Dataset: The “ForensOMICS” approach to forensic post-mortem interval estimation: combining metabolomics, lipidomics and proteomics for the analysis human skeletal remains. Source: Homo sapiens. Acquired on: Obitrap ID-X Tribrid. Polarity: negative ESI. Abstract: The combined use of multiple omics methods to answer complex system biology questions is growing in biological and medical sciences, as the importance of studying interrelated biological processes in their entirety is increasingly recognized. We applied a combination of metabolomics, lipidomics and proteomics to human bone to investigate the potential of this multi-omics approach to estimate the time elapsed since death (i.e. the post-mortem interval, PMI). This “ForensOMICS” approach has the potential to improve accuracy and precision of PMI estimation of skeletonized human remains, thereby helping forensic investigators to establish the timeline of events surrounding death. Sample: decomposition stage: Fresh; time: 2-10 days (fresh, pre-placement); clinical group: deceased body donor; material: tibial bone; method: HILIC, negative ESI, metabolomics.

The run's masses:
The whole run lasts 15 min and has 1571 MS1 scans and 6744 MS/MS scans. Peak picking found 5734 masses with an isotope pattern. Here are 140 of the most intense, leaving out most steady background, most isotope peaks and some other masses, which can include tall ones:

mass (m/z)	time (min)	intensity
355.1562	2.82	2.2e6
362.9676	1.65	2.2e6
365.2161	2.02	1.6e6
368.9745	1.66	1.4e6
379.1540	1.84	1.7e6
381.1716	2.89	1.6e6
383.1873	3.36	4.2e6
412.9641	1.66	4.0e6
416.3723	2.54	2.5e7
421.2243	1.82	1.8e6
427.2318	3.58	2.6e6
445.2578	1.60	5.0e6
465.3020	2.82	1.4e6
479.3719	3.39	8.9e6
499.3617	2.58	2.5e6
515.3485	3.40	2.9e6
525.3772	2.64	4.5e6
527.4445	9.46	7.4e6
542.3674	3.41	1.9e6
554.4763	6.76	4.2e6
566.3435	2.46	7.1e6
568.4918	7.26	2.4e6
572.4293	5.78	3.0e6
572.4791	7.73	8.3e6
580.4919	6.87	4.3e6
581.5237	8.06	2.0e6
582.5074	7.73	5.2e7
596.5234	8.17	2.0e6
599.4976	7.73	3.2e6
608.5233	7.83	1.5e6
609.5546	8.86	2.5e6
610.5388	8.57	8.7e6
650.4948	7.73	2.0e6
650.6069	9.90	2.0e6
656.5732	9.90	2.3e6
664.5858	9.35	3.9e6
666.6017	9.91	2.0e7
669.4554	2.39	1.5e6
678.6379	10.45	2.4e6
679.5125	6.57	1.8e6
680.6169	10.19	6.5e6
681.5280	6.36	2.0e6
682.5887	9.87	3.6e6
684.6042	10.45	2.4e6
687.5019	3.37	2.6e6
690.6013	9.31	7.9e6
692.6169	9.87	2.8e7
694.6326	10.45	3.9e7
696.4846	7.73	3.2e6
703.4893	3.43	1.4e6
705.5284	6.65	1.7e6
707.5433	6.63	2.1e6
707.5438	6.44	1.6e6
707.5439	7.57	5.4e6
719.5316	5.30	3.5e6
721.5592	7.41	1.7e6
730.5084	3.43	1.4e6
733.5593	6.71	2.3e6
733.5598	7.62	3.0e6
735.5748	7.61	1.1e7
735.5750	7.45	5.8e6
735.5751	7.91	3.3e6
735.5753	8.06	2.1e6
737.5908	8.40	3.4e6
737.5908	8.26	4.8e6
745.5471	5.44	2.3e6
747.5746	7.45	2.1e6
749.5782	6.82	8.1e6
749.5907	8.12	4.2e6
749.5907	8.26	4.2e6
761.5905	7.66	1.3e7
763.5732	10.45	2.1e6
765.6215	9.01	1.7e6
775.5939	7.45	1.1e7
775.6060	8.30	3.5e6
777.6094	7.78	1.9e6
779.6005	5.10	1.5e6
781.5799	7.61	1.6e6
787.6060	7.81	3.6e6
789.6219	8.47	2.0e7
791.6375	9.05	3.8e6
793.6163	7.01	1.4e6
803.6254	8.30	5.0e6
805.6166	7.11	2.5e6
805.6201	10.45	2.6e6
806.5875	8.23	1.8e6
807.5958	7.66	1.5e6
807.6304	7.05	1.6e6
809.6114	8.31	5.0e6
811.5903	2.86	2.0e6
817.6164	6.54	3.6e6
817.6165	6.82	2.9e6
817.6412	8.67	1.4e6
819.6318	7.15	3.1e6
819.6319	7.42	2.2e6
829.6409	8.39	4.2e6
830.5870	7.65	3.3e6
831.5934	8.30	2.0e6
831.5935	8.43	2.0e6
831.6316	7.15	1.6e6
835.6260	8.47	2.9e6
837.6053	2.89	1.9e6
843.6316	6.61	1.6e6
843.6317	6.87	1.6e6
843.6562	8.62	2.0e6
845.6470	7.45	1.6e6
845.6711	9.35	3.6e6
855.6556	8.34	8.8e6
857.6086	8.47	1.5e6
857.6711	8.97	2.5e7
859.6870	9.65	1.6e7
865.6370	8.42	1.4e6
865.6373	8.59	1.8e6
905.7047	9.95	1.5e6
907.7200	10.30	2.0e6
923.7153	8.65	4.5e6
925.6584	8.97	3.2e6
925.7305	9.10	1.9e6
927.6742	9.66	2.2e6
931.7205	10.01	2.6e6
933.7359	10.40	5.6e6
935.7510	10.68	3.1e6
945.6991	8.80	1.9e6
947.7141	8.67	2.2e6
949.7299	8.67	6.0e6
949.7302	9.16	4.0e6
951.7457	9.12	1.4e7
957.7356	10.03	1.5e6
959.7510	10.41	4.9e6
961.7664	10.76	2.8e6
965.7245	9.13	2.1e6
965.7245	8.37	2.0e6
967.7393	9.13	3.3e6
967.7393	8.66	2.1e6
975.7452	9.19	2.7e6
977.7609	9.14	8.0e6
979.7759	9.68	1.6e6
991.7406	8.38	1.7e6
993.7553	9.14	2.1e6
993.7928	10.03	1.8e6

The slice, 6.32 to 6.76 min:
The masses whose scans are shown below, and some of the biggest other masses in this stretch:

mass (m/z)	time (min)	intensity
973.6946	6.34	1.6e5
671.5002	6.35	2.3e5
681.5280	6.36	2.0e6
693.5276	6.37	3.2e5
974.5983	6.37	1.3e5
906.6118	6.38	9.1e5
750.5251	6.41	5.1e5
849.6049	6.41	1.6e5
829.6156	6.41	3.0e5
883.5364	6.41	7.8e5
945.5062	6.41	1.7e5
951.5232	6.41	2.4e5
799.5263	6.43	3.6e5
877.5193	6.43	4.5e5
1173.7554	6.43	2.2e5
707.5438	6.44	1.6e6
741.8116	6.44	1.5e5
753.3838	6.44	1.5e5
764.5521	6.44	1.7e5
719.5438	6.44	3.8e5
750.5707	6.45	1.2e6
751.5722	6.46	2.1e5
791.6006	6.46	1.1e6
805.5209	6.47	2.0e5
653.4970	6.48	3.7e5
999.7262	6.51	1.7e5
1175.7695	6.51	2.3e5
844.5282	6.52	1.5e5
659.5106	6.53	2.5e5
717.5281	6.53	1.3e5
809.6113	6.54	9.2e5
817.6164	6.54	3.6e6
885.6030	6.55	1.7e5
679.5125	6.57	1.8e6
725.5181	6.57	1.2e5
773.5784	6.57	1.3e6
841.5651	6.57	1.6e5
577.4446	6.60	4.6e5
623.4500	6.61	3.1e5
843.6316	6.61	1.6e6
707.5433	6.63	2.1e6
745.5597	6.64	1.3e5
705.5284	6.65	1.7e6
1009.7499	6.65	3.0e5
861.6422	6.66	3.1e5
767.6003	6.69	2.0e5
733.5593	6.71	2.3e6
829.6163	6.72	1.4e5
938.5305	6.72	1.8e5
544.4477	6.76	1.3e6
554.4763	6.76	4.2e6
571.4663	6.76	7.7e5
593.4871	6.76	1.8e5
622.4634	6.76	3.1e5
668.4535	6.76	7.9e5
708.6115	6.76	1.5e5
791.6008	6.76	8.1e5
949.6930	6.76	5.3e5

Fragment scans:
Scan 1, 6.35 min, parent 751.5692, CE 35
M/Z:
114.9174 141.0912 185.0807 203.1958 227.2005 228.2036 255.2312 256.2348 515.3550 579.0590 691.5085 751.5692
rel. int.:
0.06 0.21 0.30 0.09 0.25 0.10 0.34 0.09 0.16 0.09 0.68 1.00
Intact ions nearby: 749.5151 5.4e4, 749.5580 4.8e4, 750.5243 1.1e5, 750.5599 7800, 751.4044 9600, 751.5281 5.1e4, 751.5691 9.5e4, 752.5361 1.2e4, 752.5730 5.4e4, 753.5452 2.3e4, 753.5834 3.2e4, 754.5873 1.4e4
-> Best ion formula, uncertain: C44H79O9-. This scan alone may not settle the call.
Peak assignments:
  m/z 141.0912 C8H13O2-
  m/z 185.0807 C9H13O4-
  m/z 227.2005 C14H27O2-
  m/z 255.2312 C16H31O2-
  m/z 515.3550 C28H51O8-
  m/z 691.5085 C41H71O8- loss of C3H8O
  m/z 751.5692 C44H79O9- (precursor)

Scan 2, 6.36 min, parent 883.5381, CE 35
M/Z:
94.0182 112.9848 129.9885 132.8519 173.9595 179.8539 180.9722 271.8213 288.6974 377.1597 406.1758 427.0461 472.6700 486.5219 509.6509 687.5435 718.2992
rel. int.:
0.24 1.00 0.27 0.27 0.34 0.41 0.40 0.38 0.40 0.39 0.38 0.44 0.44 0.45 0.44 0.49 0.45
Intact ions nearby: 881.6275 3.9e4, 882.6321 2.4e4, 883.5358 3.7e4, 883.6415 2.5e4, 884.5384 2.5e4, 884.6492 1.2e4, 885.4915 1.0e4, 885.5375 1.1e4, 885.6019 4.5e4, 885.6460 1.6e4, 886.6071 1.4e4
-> Best ion formula, uncertain: C47H80O13P-. This scan alone may not settle the call. Much of the strong signal is not assigned to this ion.

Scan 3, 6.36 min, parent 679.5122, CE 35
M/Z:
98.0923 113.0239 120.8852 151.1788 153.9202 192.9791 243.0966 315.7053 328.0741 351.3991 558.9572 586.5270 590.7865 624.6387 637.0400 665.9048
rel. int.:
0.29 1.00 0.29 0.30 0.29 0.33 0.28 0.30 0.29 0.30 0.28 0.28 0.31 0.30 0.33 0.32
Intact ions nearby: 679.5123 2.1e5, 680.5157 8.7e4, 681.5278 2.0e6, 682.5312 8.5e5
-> Best ion formula, uncertain: C40H71O8-. This scan alone may not settle the call. Much of the strong signal is not assigned to this ion.

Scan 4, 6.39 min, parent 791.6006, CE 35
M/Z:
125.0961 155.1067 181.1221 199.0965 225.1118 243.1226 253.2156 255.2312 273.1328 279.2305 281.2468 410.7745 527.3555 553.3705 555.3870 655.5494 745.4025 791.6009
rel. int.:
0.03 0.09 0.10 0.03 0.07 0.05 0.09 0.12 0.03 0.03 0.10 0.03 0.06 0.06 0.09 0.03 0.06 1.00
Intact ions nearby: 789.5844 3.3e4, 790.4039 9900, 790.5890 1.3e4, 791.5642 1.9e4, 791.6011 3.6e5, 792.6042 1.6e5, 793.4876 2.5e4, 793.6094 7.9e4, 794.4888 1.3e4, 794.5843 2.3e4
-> Best ion formula, uncertain: C47H83O9-.
Peak assignments:
  m/z 125.0961 C8H13O-
  m/z 155.1067 C9H15O2-
  m/z 181.1221 C11H17O2-
  m/z 199.0965 C10H15O4-
  m/z 225.1118 C12H17O4-
  m/z 243.1226 C12H19O5-
  m/z 253.2156 C16H29O2-
  m/z 255.2312 C16H31O2-
  m/z 273.1328 C13H21O6-
  m/z 279.2305 C18H31O2-
  m/z 281.2468 C18H33O2-
  m/z 527.3555 C29H51O8-
  m/z 553.3705 C31H53O8-
  m/z 555.3870 C31H55O8-
  m/z 791.6009 C47H83O9- (precursor)

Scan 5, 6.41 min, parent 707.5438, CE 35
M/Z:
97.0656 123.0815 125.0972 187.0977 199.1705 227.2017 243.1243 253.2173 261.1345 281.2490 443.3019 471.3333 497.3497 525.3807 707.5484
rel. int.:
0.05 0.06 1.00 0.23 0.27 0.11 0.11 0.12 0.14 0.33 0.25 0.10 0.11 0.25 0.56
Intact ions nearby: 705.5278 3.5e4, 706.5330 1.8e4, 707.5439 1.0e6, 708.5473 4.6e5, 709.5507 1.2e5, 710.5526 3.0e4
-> Best ion formula, uncertain: C42H75O8-.
Peak assignments:
  m/z 97.0656 C6H9O-
  m/z 123.0815 C8H11O-
  m/z 125.0972 C8H13O-
  m/z 187.0977 C9H15O4-
  m/z 199.1705 C12H23O2-
  m/z 227.2017 C14H27O2-
  m/z 243.1243 C12H19O5-
  m/z 253.2173 C16H29O2-
  m/z 261.1345 C12H21O6-
  m/z 281.2490 C18H33O2-
  m/z 443.3019 C24H43O7-
  m/z 471.3333 C26H47O7-
  m/z 497.3497 C28H49O7-
  m/z 525.3807 C30H53O7- loss of C12H22O
  m/z 707.5484 C42H75O8- (precursor)

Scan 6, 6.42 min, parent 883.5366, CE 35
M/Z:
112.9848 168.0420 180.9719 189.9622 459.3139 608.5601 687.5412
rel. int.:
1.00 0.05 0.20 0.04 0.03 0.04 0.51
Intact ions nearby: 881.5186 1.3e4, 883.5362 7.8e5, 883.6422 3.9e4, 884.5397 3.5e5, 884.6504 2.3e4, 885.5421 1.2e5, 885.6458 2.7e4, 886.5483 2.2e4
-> Best ion formula, uncertain: C47H80O13P-. This scan alone may not settle the call. Much of the strong signal is not assigned to this ion.

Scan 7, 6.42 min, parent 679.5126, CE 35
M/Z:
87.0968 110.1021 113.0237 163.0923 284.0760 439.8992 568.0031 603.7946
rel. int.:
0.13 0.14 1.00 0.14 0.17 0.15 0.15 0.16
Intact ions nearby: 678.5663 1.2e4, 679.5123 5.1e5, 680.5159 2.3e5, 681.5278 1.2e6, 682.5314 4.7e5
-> Best ion formula, uncertain: C40H71O8-. Much of the strong signal is not assigned to this ion.

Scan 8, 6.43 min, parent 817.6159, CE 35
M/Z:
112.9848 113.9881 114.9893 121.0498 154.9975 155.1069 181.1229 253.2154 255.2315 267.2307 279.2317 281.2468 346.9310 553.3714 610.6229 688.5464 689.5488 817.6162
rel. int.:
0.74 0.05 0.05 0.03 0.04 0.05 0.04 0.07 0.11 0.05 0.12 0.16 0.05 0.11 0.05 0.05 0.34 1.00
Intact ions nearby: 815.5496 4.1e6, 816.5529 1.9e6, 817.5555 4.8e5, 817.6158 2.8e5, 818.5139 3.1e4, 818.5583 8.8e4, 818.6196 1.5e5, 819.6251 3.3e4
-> Best ion formula, uncertain: C49H85O9-. This scan alone may not settle the call. The spectrum may be mixed.
Peak assignments:
  m/z 155.1069 C9H15O2-
  m/z 181.1229 C11H17O2-
  m/z 253.2154 C16H29O2-
  m/z 255.2315 C16H31O2-
  m/z 267.2307 C17H31O2-
  m/z 279.2317 C18H31O2-
  m/z 281.2468 C18H33O2-
  m/z 553.3714 C31H53O8-
  m/z 817.6162 C49H85O9- (precursor)

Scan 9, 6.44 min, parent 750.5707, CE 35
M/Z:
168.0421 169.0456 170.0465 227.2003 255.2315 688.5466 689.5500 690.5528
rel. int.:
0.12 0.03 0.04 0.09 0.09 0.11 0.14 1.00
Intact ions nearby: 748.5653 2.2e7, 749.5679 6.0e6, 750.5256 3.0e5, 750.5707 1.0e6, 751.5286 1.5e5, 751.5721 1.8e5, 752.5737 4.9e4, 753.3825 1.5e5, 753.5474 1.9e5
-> Neutral losses: C2H4O2 to 690.5528. Formula candidates: C47H76NO6-, score 0.12. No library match.

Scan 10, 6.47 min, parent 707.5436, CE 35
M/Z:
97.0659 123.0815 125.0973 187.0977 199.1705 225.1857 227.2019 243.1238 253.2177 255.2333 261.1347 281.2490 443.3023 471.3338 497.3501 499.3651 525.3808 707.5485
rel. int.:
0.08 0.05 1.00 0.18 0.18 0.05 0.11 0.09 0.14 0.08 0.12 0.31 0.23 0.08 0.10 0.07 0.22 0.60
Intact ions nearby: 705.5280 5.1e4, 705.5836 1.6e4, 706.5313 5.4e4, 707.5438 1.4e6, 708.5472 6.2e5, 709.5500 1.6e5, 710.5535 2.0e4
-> Best ion formula, uncertain: C42H75O8-.
Peak assignments:
  m/z 97.0659 C6H9O-
  m/z 123.0815 C8H11O-
  m/z 125.0973 C8H13O-
  m/z 187.0977 C9H15O4-
  m/z 199.1705 C12H23O2-
  m/z 225.1857 C14H25O2-
  m/z 227.2019 C14H27O2-
  m/z 243.1238 C12H19O5-
  m/z 253.2177 C16H29O2-
  m/z 255.2333 C16H31O2-
  m/z 261.1347 C12H21O6-
  m/z 281.2490 C18H33O2-
  m/z 443.3023 C24H43O7-
  m/z 471.3338 C26H47O7-
  m/z 497.3501 C28H49O7-
  m/z 499.3651 C28H51O7-
  m/z 525.3808 C30H53O7- loss of C12H22O
  m/z 707.5485 C42H75O8- (precursor)

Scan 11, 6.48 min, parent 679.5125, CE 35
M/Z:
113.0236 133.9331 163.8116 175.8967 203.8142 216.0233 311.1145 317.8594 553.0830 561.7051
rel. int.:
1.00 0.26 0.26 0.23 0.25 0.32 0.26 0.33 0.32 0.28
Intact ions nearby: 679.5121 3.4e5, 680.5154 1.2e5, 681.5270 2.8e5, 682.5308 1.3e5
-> Best ion formula, uncertain: C40H71O8-. Much of the strong signal is not assigned to this ion.

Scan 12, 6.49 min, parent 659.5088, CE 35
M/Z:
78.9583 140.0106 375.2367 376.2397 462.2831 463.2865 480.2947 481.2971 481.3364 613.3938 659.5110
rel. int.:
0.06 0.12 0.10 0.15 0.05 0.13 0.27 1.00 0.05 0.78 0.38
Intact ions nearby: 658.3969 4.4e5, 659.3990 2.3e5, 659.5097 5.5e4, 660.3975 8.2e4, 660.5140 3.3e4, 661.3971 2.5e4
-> Best ion formula, uncertain: C36H72N2O6P-. Much of the strong signal is not assigned to this ion. The spectrum may be mixed.

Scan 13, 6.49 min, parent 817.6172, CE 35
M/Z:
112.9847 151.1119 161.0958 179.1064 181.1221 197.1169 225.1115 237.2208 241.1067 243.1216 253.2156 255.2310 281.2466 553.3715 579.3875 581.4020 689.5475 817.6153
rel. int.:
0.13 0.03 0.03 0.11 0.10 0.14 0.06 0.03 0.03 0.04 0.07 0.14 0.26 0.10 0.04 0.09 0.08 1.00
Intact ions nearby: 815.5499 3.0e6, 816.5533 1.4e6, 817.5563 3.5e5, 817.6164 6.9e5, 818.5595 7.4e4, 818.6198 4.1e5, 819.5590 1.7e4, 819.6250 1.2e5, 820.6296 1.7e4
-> Best ion formula, uncertain: C49H85O9-.
Peak assignments:
  m/z 151.1119 C10H15O-
  m/z 161.0958 C11H13O-
  m/z 179.1064 C11H15O2-
  m/z 181.1221 C11H17O2-
  m/z 197.1169 C11H17O3-
  m/z 225.1115 C12H17O4-
  m/z 237.2208 C16H29O-
  m/z 241.1067 C12H17O5-
  m/z 243.1216 C12H19O5-
  m/z 253.2156 C16H29O2-
  m/z 255.2310 C16H31O2-
  m/z 281.2466 C18H33O2-
  m/z 553.3715 C31H53O8-
  m/z 579.3875 C33H55O8-
  m/z 581.4020 C33H57O8-
  m/z 689.5475 C46H73O4-
  m/z 817.6153 C49H85O9- (precursor)

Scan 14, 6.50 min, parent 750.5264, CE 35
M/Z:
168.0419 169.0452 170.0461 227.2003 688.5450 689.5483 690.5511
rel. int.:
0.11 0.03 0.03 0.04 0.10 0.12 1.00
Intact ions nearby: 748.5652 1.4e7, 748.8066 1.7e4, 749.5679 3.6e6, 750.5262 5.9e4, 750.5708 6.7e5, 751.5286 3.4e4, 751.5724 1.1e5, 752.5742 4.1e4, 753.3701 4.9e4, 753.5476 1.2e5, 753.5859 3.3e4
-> The ion is C39H77NO10P-. This scan alone may not settle the call. The spectrum may be mixed.

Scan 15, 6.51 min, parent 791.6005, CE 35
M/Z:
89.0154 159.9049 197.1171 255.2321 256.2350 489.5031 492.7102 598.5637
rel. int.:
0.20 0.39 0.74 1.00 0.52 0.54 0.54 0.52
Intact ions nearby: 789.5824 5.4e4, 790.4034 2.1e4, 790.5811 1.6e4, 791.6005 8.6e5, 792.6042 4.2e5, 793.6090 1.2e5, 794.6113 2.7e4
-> Best ion formula, uncertain: C47H83O9-. This scan alone may not settle the call.
Peak assignments:
  m/z 197.1171 C11H17O3-
  m/z 255.2321 C16H31O2-
  m/z 489.5031 C34H65O-

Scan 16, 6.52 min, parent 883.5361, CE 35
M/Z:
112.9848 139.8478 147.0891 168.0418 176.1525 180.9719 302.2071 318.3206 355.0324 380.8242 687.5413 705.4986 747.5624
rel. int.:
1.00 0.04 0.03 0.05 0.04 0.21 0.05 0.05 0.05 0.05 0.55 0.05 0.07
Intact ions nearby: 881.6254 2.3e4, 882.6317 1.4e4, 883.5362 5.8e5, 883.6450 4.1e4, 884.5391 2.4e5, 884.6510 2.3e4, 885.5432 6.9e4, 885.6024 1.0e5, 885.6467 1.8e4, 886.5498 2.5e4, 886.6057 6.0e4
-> Best ion formula, uncertain: C47H80O13P-. This scan alone may not settle the call. Much of the strong signal is not assigned to this ion.

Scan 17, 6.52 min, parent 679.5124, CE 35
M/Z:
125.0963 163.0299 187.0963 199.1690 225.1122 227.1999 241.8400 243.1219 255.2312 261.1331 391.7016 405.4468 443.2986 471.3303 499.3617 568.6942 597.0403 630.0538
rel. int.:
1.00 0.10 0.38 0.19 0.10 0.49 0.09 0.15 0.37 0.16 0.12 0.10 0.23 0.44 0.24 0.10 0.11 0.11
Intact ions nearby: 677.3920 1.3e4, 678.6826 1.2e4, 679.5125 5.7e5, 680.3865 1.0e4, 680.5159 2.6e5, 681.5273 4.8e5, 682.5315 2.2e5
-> Best ion formula, uncertain: C40H71O8-.
Peak assignments:
  m/z 125.0963 C8H13O-
  m/z 187.0963 C9H15O4-
  m/z 199.1690 C12H23O2-
  m/z 225.1122 C12H17O4-
  m/z 227.1999 C14H27O2-
  m/z 243.1219 C12H19O5-
  m/z 255.2312 C16H31O2-
  m/z 261.1331 C12H21O6-
  m/z 405.4468 C29H57-
  m/z 443.2986 C24H43O7-
  m/z 471.3303 C26H47O7-
  m/z 499.3617 C28H51O7- loss of C12H20O

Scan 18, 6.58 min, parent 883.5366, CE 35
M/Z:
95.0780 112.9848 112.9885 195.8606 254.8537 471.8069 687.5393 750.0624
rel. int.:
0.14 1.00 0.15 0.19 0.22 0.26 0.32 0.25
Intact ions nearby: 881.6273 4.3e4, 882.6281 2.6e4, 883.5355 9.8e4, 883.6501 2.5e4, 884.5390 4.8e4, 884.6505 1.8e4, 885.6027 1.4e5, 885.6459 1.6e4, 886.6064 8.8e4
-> Best ion formula, uncertain: C47H80O13P-. This scan alone may not settle the call. Much of the strong signal is not assigned to this ion.

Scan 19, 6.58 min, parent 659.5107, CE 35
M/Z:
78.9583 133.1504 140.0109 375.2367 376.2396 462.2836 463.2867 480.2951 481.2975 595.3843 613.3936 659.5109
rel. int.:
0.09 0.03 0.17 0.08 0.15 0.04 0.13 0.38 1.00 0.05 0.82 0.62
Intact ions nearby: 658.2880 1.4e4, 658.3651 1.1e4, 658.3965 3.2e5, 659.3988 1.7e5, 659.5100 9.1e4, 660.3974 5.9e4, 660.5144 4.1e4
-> Best ion formula, uncertain: C36H72N2O6P-. Much of the strong signal is not assigned to this ion. The spectrum may be mixed.

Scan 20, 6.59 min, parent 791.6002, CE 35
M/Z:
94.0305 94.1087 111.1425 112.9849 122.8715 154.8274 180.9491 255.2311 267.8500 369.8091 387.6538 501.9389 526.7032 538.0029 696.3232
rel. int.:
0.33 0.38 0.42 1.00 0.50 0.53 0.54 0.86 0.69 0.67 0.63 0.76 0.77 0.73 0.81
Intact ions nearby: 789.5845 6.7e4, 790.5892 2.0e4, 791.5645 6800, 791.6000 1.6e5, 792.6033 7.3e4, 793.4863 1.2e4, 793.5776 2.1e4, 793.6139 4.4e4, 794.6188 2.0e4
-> Best ion formula, uncertain: C47H83O9-. This scan alone may not settle the call. Much of the strong signal is not assigned to this ion.

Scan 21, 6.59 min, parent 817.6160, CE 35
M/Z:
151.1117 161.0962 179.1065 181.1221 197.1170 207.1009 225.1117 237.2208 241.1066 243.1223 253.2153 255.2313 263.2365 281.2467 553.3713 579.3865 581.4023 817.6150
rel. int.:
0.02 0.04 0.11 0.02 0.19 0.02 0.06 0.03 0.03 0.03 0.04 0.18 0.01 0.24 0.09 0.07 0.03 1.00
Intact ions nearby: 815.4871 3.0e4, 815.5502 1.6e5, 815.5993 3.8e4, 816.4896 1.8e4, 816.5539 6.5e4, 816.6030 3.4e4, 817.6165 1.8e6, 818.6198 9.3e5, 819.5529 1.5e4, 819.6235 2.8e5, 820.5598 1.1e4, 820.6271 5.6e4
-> Best ion formula, uncertain: C49H85O9-.
Peak assignments:
  m/z 151.1117 C10H15O-
  m/z 161.0962 C11H13O-
  m/z 179.1065 C11H15O2-
  m/z 181.1221 C11H17O2-
  m/z 197.1170 C11H17O3-
  m/z 207.1009 C12H15O3-
  m/z 225.1117 C12H17O4-
  m/z 237.2208 C16H29O-
  m/z 241.1066 C12H17O5-
  m/z 243.1223 C12H19O5-
  m/z 253.2153 C16H29O2-
  m/z 255.2313 C16H31O2-
  m/z 263.2365 C18H31O-
  m/z 281.2467 C18H33O2-
  m/z 553.3713 C31H53O8-
  m/z 579.3865 C33H55O8-
  m/z 581.4023 C33H57O8-
  m/z 817.6150 C49H85O9- (precursor)

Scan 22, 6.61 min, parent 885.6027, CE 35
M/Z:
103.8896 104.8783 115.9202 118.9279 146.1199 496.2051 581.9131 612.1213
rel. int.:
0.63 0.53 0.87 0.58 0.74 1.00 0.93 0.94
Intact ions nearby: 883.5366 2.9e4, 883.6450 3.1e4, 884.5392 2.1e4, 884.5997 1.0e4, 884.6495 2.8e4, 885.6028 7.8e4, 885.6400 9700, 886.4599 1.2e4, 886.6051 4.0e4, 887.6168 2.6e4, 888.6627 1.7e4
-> Best ion formula, uncertain: C50H86NaO11-. Another ion of the same compound would help confirm this. Much of the strong signal is not assigned to this ion.

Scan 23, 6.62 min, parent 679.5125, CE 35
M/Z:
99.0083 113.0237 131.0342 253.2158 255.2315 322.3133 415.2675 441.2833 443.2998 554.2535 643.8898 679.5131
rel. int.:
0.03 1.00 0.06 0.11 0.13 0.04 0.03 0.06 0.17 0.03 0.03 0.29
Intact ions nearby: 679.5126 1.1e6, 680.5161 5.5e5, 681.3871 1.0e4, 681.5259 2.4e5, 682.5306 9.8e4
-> C40H71O8-; most likely C40H72O8 as [M-H]-. No structure assigned. Class: Glycerolipids.
Peak assignments:
  m/z 113.0237 C5H5O3-
  m/z 131.0342 C5H7O4-
  m/z 253.2158 C16H29O2-
  m/z 255.2315 C16H31O2-
  m/z 441.2833 C24H41O7-
  m/z 443.2998 C24H43O7-
  m/z 679.5131 C40H71O8- (precursor)

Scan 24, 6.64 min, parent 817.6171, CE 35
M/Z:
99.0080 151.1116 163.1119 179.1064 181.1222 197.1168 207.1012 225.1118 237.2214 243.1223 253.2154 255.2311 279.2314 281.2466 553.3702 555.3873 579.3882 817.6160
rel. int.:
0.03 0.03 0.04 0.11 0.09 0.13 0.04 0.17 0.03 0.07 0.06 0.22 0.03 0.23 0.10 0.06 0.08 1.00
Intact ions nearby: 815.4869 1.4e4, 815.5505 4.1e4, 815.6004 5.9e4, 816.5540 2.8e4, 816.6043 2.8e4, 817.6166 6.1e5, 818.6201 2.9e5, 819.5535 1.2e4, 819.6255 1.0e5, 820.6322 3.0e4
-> C49H85O9-; most likely C49H86O9 as [M-H]-. No structure assigned.
Peak assignments:
  m/z 99.0080 C4H3O3-
  m/z 151.1116 C10H15O-
  m/z 163.1119 C11H15O-
  m/z 179.1064 C11H15O2-
  m/z 181.1222 C11H17O2-
  m/z 197.1168 C11H17O3-
  m/z 207.1012 C12H15O3-
  m/z 225.1118 C12H17O4-
  m/z 237.2214 C16H29O-
  m/z 243.1223 C12H19O5-
  m/z 253.2154 C16H29O2-
  m/z 255.2311 C16H31O2-
  m/z 279.2314 C18H31O2-
  m/z 281.2466 C18H33O2-
  m/z 553.3702 C31H53O8-
  m/z 555.3873 C31H55O8-
  m/z 579.3882 C33H55O8-
  m/z 817.6160 C49H85O9- (precursor)

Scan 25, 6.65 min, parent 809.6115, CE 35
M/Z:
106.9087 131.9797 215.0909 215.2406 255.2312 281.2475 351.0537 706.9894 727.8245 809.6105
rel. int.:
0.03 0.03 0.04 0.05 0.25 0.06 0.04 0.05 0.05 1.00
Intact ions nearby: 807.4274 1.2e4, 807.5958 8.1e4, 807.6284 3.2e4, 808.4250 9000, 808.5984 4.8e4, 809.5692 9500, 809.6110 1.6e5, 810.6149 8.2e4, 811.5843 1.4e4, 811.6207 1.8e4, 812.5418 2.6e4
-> Best ion formula, uncertain: C47H85O10-. This scan alone may not settle the call.
Peak assignments:
  m/z 215.0909 C10H15O5-
  m/z 255.2312 C16H31O2-
  m/z 281.2475 C18H33O2-
  m/z 809.6105 C47H85O10- (precursor)

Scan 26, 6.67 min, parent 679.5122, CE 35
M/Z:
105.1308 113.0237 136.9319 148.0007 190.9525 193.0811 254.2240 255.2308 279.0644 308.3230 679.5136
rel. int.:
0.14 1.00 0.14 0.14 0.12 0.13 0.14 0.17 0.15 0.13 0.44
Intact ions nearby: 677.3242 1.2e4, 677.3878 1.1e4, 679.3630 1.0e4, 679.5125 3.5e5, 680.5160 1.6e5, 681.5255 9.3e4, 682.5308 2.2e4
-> Best ion formula, uncertain: C40H71O8-. This scan alone may not settle the call.
Peak assignments:
  m/z 113.0237 C5H5O3-
  m/z 255.2308 C16H31O2-
  m/z 679.5136 C40H71O8- (precursor)

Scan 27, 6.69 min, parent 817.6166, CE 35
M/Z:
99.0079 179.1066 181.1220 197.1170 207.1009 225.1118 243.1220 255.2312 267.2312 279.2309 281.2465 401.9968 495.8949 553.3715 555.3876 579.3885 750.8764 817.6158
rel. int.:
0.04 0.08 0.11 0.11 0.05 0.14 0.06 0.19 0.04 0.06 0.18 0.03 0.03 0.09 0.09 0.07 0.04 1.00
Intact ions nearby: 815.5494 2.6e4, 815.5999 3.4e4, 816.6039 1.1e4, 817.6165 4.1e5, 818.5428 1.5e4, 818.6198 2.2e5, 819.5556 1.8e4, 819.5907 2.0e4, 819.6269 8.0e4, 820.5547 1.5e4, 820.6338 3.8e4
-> C49H85O9-; most likely C49H86O9 as [M-H]-. No structure assigned. Class: Glycerolipids.
Peak assignments:
  m/z 99.0079 C4H3O3-
  m/z 179.1066 C11H15O2-
  m/z 181.1220 C11H17O2-
  m/z 197.1170 C11H17O3-
  m/z 207.1009 C12H15O3-
  m/z 225.1118 C12H17O4-
  m/z 243.1220 C12H19O5-
  m/z 255.2312 C16H31O2-
  m/z 267.2312 C17H31O2-
  m/z 279.2309 C18H31O2-
  m/z 281.2465 C18H33O2-
  m/z 553.3715 C31H53O8-
  m/z 555.3876 C31H55O8-
  m/z 579.3885 C33H55O8-
  m/z 817.6158 C49H85O9- (precursor)

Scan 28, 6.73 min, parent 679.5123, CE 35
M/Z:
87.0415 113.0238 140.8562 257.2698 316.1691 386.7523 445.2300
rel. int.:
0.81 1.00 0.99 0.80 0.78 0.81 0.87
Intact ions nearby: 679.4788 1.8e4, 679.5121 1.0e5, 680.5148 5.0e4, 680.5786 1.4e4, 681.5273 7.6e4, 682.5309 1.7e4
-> Best ion formula, uncertain: C40H71O8-. This scan alone may not settle the call. Much of the strong signal is not assigned to this ion.

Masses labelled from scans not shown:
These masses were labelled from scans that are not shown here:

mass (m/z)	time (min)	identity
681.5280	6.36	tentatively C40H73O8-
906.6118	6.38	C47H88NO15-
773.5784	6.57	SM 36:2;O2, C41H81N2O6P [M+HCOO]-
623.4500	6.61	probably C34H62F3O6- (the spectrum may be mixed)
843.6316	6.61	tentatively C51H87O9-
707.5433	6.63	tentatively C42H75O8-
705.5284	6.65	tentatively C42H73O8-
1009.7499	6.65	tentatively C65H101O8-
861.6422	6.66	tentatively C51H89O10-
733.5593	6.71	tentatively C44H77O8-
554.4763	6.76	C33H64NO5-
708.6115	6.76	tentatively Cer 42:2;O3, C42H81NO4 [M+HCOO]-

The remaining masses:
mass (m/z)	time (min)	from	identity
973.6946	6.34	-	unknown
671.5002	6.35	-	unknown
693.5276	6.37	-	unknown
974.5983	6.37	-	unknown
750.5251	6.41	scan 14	probably C39H77NO10P- (the spectrum may be mixed)
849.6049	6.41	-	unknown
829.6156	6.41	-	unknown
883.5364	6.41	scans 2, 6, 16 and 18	tentatively C47H80O13P- (the spectrum may be mixed)
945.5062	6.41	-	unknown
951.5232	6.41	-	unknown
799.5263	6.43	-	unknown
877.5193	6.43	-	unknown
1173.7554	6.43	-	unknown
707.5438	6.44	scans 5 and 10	tentatively C42H75O8-
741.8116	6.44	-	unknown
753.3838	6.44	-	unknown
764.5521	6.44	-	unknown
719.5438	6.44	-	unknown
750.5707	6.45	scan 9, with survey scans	probably an isotope peak of 747.5628
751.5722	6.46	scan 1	tentatively C44H79O9-
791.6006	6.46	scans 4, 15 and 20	tentatively C47H83O9-
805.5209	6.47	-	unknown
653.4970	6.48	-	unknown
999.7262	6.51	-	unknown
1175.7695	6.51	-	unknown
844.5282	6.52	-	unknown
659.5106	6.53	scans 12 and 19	tentatively C36H72N2O6P- (the spectrum may be mixed)
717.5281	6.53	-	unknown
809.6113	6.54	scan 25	tentatively C47H85O10-
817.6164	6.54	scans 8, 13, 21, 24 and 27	probably C49H86O9 [M-H]-
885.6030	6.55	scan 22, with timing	probably [M-H+HCOONa]- of the molecule that gives 817.6164 (C49H86O9)
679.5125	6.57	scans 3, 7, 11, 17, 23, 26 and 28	probably C40H72O8 [M-H]-
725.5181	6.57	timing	probably [M+HCOO]- of the molecule that gives 679.5125 (C40H72O8)
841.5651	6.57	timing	probably [M+HCOO+HCOONa]- of the molecule that gives 773.5784 (SM 36:2;O2)
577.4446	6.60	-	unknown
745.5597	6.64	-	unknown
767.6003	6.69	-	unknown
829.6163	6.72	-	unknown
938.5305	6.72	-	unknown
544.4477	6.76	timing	probably [M+Cl]- of the molecule that gives 554.4763 (C32H63NO3)
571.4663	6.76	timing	probably [M+NO3]- of the molecule that gives 554.4763 (C32H63NO3)
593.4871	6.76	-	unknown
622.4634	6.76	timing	probably [M+HCOO+HCOONa]- of the molecule that gives 554.4763 (C32H63NO3)
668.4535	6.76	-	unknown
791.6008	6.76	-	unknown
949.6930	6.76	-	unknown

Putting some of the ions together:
- At 6.54 min, 2 masses probably come from one molecule, C49H86O9: 817.6164 [M-H]- and 885.6030 [M-H+HCOONa]-.
- At 6.57 min, 2 masses probably come from one molecule, SM 36:2;O2 (C41H81N2O6P): 773.5784 [M+HCOO]- and 841.5651 [M+HCOO+HCOONa]-.
- At 6.57 min, 2 masses probably come from one molecule, C40H72O8: 679.5125 [M-H]- and 725.5181 [M+HCOO]-.
- At 6.76 min, 4 masses probably come from one molecule, C32H63NO3: 554.4763 [M+HCOO]-, 544.4477 [M+Cl]-, 571.4663 [M+NO3]- and 622.4634 [M+HCOO+HCOONa]-.